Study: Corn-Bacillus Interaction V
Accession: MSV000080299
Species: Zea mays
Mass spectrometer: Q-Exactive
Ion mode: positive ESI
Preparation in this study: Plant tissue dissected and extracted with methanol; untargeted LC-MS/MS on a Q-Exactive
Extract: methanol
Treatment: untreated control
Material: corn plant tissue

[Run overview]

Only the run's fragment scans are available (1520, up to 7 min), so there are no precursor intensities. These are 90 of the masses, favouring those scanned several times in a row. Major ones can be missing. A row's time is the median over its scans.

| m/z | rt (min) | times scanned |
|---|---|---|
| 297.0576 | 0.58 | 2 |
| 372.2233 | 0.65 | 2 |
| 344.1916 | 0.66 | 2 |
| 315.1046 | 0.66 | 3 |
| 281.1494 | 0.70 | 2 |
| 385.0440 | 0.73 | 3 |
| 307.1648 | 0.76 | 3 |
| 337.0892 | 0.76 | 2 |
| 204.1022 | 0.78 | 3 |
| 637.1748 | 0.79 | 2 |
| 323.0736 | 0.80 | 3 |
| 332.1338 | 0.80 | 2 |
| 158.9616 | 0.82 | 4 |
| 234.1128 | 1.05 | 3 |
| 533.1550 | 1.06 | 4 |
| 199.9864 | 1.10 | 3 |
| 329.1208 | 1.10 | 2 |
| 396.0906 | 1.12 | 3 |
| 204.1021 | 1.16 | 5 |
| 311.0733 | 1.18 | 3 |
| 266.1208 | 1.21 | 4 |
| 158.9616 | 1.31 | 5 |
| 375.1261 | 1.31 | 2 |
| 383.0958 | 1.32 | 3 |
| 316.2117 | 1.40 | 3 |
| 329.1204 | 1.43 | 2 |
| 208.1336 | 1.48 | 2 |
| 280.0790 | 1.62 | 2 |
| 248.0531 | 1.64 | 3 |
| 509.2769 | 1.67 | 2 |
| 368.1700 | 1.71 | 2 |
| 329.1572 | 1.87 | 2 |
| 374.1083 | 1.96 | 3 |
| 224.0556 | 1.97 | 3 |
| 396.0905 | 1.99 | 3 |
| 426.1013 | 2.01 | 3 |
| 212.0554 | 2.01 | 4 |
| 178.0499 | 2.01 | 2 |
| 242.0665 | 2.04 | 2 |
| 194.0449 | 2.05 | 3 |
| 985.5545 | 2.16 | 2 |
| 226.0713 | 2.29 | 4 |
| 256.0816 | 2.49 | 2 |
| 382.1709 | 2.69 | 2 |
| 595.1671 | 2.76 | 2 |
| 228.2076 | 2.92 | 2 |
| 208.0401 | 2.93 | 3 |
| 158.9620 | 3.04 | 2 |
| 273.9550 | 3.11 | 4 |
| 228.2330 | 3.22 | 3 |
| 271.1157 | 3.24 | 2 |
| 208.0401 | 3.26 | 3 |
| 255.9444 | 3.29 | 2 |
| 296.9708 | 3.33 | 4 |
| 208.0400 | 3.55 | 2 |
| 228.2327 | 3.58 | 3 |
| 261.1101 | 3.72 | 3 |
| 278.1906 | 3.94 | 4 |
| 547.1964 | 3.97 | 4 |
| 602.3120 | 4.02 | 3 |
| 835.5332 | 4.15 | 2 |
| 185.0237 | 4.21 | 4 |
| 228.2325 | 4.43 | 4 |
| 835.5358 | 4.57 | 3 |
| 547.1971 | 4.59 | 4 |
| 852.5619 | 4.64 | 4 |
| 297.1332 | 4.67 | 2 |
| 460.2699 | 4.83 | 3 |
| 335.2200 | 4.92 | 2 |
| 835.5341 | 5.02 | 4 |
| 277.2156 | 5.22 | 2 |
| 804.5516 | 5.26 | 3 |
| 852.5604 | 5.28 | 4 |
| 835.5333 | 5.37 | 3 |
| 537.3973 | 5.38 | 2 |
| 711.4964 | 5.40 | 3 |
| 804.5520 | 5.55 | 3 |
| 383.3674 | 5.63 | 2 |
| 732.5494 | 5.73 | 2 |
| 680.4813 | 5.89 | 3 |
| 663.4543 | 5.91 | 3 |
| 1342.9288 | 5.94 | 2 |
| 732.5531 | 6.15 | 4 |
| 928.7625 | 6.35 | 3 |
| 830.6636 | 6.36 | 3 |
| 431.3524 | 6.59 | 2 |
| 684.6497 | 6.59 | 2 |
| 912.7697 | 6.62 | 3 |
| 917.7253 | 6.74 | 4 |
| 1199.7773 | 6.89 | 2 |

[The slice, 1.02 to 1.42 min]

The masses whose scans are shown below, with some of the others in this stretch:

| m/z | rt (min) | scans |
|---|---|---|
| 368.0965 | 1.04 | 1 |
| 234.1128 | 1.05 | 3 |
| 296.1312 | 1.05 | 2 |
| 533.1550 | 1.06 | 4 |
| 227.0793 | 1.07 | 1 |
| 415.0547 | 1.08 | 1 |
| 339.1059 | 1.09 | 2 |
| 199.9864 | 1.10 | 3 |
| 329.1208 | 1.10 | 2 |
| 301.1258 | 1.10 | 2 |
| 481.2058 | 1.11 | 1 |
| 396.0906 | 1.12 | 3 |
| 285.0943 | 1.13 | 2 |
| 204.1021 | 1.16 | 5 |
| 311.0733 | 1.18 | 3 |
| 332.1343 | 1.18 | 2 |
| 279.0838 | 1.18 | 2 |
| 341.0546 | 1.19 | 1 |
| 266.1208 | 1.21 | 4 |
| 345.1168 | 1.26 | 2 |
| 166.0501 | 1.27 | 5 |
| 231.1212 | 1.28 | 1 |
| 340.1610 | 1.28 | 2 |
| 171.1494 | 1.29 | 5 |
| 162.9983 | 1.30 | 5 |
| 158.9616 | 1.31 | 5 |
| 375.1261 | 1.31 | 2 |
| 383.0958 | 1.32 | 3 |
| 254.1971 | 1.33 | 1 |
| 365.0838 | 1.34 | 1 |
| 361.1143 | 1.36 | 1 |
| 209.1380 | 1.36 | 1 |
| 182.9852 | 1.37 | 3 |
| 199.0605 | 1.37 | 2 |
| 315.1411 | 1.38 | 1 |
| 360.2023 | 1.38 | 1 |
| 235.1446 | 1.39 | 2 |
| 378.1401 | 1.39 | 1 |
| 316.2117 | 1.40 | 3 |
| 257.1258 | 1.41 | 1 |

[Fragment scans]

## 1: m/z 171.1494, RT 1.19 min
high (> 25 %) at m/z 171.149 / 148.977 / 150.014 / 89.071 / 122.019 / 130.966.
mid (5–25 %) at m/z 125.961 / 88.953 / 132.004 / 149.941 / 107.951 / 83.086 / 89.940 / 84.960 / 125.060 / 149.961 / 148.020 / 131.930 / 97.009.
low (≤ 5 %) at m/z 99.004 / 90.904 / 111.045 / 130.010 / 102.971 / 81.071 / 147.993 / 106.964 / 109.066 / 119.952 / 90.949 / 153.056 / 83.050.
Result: Tentative composition C9H19N2O+. This scan alone may not settle the call. Much of the strong signal is not assigned to this ion.

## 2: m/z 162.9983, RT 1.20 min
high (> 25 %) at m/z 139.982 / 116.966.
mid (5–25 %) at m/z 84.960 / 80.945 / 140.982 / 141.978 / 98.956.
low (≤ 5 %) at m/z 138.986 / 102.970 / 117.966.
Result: Reads as inorganic or metal-containing ion.

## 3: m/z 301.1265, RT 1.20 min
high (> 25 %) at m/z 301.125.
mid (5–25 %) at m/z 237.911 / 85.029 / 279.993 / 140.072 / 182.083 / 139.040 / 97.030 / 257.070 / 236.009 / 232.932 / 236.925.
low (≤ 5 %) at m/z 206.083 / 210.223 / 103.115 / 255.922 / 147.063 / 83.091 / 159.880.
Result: Tentative composition C12H22NaO7+. This ion alone may not settle the call.

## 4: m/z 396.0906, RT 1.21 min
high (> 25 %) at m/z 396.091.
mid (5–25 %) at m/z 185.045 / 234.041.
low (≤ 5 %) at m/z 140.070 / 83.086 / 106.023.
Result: Tentative composition C15H19NNaO10+. This scan alone may not settle the call.
Fragment ions:
83.086 C6H11+
185.045 C8H9O5+
396.091 precursor
Structure candidates for C15H19NO10 [M+Na]+, most likely first:
DIMBOA + O-Hex, COc1ccc2c(c1)OC(OC1OC(CO)C(O)C(O)C1O)C(=O)N2O, p=0.19
other, p=0.81

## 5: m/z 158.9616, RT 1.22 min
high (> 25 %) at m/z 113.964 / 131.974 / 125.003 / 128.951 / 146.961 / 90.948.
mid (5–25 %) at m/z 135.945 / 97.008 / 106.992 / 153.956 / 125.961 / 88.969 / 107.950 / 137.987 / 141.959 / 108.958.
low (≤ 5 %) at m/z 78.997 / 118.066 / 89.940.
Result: Reads as salt cluster ion.

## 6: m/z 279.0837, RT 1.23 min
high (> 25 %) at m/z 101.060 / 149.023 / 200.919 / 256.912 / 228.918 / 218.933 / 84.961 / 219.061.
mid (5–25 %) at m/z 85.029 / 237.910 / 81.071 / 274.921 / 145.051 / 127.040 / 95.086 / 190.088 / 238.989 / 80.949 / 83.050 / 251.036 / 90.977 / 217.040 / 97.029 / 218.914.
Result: Fragments with one fitting formula: 145.051 C7H5N4+, 101.060 C5H9O2+, 95.086 C7H11+, 85.029 C4H5O2+, 81.071 C6H9+.

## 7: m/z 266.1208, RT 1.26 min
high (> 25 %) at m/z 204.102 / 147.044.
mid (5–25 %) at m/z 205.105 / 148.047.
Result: C14H20NO2S+; most likely C14H20NO2S as [M]+. No structure assigned.
Fragment ions:
147.044 C9H7O2+
204.102 C12H14NO2+ (loss of C2H6S)
Structure candidates for C14H20NO2S [M]+, most likely first:
C[S+](C)CCCNC(=O)C=Cc1ccc(O)cc1 (in silico), p=0.24
other, p=0.76

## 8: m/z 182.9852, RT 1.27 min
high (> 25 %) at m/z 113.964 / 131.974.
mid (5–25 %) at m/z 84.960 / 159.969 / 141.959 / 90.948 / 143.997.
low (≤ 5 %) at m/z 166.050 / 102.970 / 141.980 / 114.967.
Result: Reads as inorganic or metal-containing ion.

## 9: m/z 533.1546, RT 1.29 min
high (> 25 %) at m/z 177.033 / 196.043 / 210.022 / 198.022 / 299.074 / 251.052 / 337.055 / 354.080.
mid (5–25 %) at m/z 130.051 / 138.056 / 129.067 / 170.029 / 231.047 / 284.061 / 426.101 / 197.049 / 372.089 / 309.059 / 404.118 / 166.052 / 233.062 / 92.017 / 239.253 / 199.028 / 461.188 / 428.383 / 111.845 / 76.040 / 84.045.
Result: C20H29N4O11S+; most likely C20H28N4O11S as [M+H]+. No structure assigned. Likely class: Carboxylic acids and derivatives.
Fragment ions:
76.040 C2H6NO2+
84.045 C4H6NO+
92.017 C2H6NOS+
129.067 C5H9N2O2+
130.051 C5H8NO3+
138.056 C7H8NO2+
170.029 C3H8NO7+
196.043 C9H10NO2S+
198.022 C8H8NO3S+
210.022 C9H8NO3S+
233.062 C4H13N2O9+
284.061 C8H14NO10+
299.074 C17H15O3S+
372.089 C19H18NO5S+
461.188 C18H29N4O10+ (loss of C2OS)

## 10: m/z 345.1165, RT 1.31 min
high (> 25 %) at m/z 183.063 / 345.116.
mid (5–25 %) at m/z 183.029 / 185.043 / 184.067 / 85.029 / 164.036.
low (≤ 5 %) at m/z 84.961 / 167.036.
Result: C13H22NaO9+; most likely C13H22O9 as [M+Na]+. No structure assigned.
Fragment ions:
85.029 C4H5O2+
183.029 C8H7O5+
183.063 C7H12NaO4+
185.043 C6H10NaO5+
345.116 precursor

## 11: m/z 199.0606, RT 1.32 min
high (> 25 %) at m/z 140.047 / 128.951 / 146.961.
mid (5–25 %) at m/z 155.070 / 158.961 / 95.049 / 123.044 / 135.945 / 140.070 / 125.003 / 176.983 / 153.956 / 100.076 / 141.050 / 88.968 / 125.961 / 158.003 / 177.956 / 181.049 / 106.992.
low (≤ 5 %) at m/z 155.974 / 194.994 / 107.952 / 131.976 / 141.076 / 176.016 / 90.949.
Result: [M+H]+ of C9H10O5; a weak lead is Syringic acid, COc1cc(C(=O)O)cc(OC)c1O or something close to it.

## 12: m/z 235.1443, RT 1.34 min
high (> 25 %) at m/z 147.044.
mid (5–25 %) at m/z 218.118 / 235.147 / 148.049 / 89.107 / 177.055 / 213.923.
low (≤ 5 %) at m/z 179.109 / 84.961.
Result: [M+H]+ of C13H18N2O2, probably Coumaroyl putrescin, NCCCCNC(=O)C=Cc1ccc(O)cc1.
Fragment ions:
89.107 C4H13N2+ from *NCCCCN
147.044 C9H7O2+ coumaroyl acylium
218.118 C13H16NO2+ (loss of NH3)
Structure candidates for C13H18N2O2 [M+H]+, most likely first:
Coumaroyl putrescin, NCCCCNC(=O)C=Cc1ccc(O)cc1, p=0.76
other, p=0.24

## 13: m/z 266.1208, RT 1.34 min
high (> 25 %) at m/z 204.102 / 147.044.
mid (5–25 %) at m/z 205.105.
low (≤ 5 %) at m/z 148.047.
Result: C14H20NO2S+; most likely C14H20NO2S as [M]+. No structure assigned.
Fragment ions:
147.044 C9H7O2+
204.102 C12H14NO2+ (loss of C2H6S)
Structure candidates for C14H20NO2S [M]+, most likely first:
C[S+](C)CCCNC(=O)C=Cc1ccc(O)cc1 (in silico), p=0.24
other, p=0.76

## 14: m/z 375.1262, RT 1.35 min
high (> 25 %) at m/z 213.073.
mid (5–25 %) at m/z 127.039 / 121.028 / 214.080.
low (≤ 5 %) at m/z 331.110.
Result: Tentative composition C14H24NaO10+.
Fragment ions:
121.028 C7H5O2+
127.039 C6H7O3+
213.073 C8H14NaO5+

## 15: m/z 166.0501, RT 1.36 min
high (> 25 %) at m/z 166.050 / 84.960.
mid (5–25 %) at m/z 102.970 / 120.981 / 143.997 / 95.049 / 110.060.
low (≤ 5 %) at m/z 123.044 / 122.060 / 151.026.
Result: Likely calcium adduct ion: CaC2H12N3O3+.

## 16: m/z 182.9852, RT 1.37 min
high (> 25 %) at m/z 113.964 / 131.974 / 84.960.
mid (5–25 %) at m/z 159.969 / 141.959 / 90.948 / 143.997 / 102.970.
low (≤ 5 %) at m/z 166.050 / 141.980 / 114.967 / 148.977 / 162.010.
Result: Reads as inorganic or metal-containing ion.

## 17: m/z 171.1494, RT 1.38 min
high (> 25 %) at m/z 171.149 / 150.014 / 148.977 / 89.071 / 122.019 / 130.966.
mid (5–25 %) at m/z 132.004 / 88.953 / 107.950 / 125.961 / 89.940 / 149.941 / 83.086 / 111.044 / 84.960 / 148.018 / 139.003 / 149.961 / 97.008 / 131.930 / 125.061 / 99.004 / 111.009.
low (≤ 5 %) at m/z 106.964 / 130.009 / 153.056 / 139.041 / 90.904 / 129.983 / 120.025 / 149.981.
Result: Tentative composition C9H19N2O+. This scan alone may not settle the call. Much of the strong signal is not assigned to this ion.

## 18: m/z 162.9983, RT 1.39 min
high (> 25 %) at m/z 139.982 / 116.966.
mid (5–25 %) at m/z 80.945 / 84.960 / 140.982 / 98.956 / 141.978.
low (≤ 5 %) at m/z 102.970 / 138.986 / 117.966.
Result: Reads as inorganic or metal-containing ion.

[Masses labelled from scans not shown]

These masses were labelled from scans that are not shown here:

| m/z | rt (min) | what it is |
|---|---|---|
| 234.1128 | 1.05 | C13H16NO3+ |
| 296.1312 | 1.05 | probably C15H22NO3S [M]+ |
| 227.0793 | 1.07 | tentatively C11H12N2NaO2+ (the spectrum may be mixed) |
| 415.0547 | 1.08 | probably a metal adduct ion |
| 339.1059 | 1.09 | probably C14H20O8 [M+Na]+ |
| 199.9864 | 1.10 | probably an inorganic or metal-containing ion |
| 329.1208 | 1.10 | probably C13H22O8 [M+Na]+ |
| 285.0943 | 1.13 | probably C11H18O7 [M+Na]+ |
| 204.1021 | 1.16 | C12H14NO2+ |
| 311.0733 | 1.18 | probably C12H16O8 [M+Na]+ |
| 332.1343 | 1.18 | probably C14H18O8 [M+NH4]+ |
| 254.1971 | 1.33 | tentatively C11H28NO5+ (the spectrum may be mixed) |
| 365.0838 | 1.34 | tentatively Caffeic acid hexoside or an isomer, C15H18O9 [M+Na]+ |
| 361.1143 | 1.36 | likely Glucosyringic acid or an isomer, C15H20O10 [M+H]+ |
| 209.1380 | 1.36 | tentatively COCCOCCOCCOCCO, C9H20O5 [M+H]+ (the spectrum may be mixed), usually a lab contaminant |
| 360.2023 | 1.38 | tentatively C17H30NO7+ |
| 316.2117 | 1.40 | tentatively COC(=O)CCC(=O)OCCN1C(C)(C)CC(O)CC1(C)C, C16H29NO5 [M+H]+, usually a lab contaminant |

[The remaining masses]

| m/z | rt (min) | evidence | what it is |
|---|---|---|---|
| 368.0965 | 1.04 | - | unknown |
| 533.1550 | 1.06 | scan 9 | probably C20H28N4O11S [M+H]+ |
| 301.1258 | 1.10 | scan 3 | tentatively C12H22NaO7+ |
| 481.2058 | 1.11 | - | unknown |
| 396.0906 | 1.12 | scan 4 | tentatively C15H19NNaO10+ |
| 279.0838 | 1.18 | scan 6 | unknown |
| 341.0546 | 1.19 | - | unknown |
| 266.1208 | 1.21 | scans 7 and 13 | probably C14H20NO2S [M]+ |
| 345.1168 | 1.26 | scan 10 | probably C13H22O9 [M+Na]+ |
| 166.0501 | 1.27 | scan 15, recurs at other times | probably a calcium adduct ion (perhaps background, or a peak's tail) |
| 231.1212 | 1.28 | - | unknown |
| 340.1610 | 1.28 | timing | probably [M+NH4]+ of the molecule that gives 345.1168 (C13H22O9) |
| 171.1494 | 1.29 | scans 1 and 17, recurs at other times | tentatively C9H19N2O+ (the spectrum may be mixed) (perhaps background, or a peak's tail) |
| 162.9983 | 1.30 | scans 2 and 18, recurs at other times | probably an inorganic or metal-containing ion (perhaps background, or a peak's tail) |
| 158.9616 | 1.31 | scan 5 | probably a salt cluster ion |
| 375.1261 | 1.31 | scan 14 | tentatively C14H24NaO10+ |
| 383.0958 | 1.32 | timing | probably [M+Na]+ of the molecule that gives 361.1143 (likely Glucosyringic acid or an isomer) |
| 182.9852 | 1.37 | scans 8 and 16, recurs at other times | probably an inorganic or metal-containing ion (perhaps background, or a peak's tail) |
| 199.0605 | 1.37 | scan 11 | tentatively Syringic acid or an isomer, C9H10O5 [M+H]+ |
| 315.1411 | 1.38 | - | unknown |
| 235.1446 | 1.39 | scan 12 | likely Coumaroyl putrescin, C13H18N2O2 [M+H]+ |
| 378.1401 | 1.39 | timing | probably [M+NH4]+ of the molecule that gives 361.1143 (likely Glucosyringic acid or an isomer) |
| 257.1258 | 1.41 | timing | probably [M+Na]+ of the molecule that gives 235.1446 (likely Coumaroyl putrescin) |

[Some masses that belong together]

- At 1.26 min, 2 masses probably come from one molecule, C13H22O9: 345.1168 [M+Na]+ and 340.1610 [M+NH4]+.
- At 1.36 min, 3 masses probably come from one molecule, likely Glucosyringic acid or an isomer (C15H20O10): 361.1143 [M+H]+, 383.0958 [M+Na]+ and 378.1401 [M+NH4]+.
- At 1.39 min, 2 masses probably come from one molecule, likely Coumaroyl putrescin (C13H18N2O2): 235.1446 [M+H]+ and 257.1258 [M+Na]+.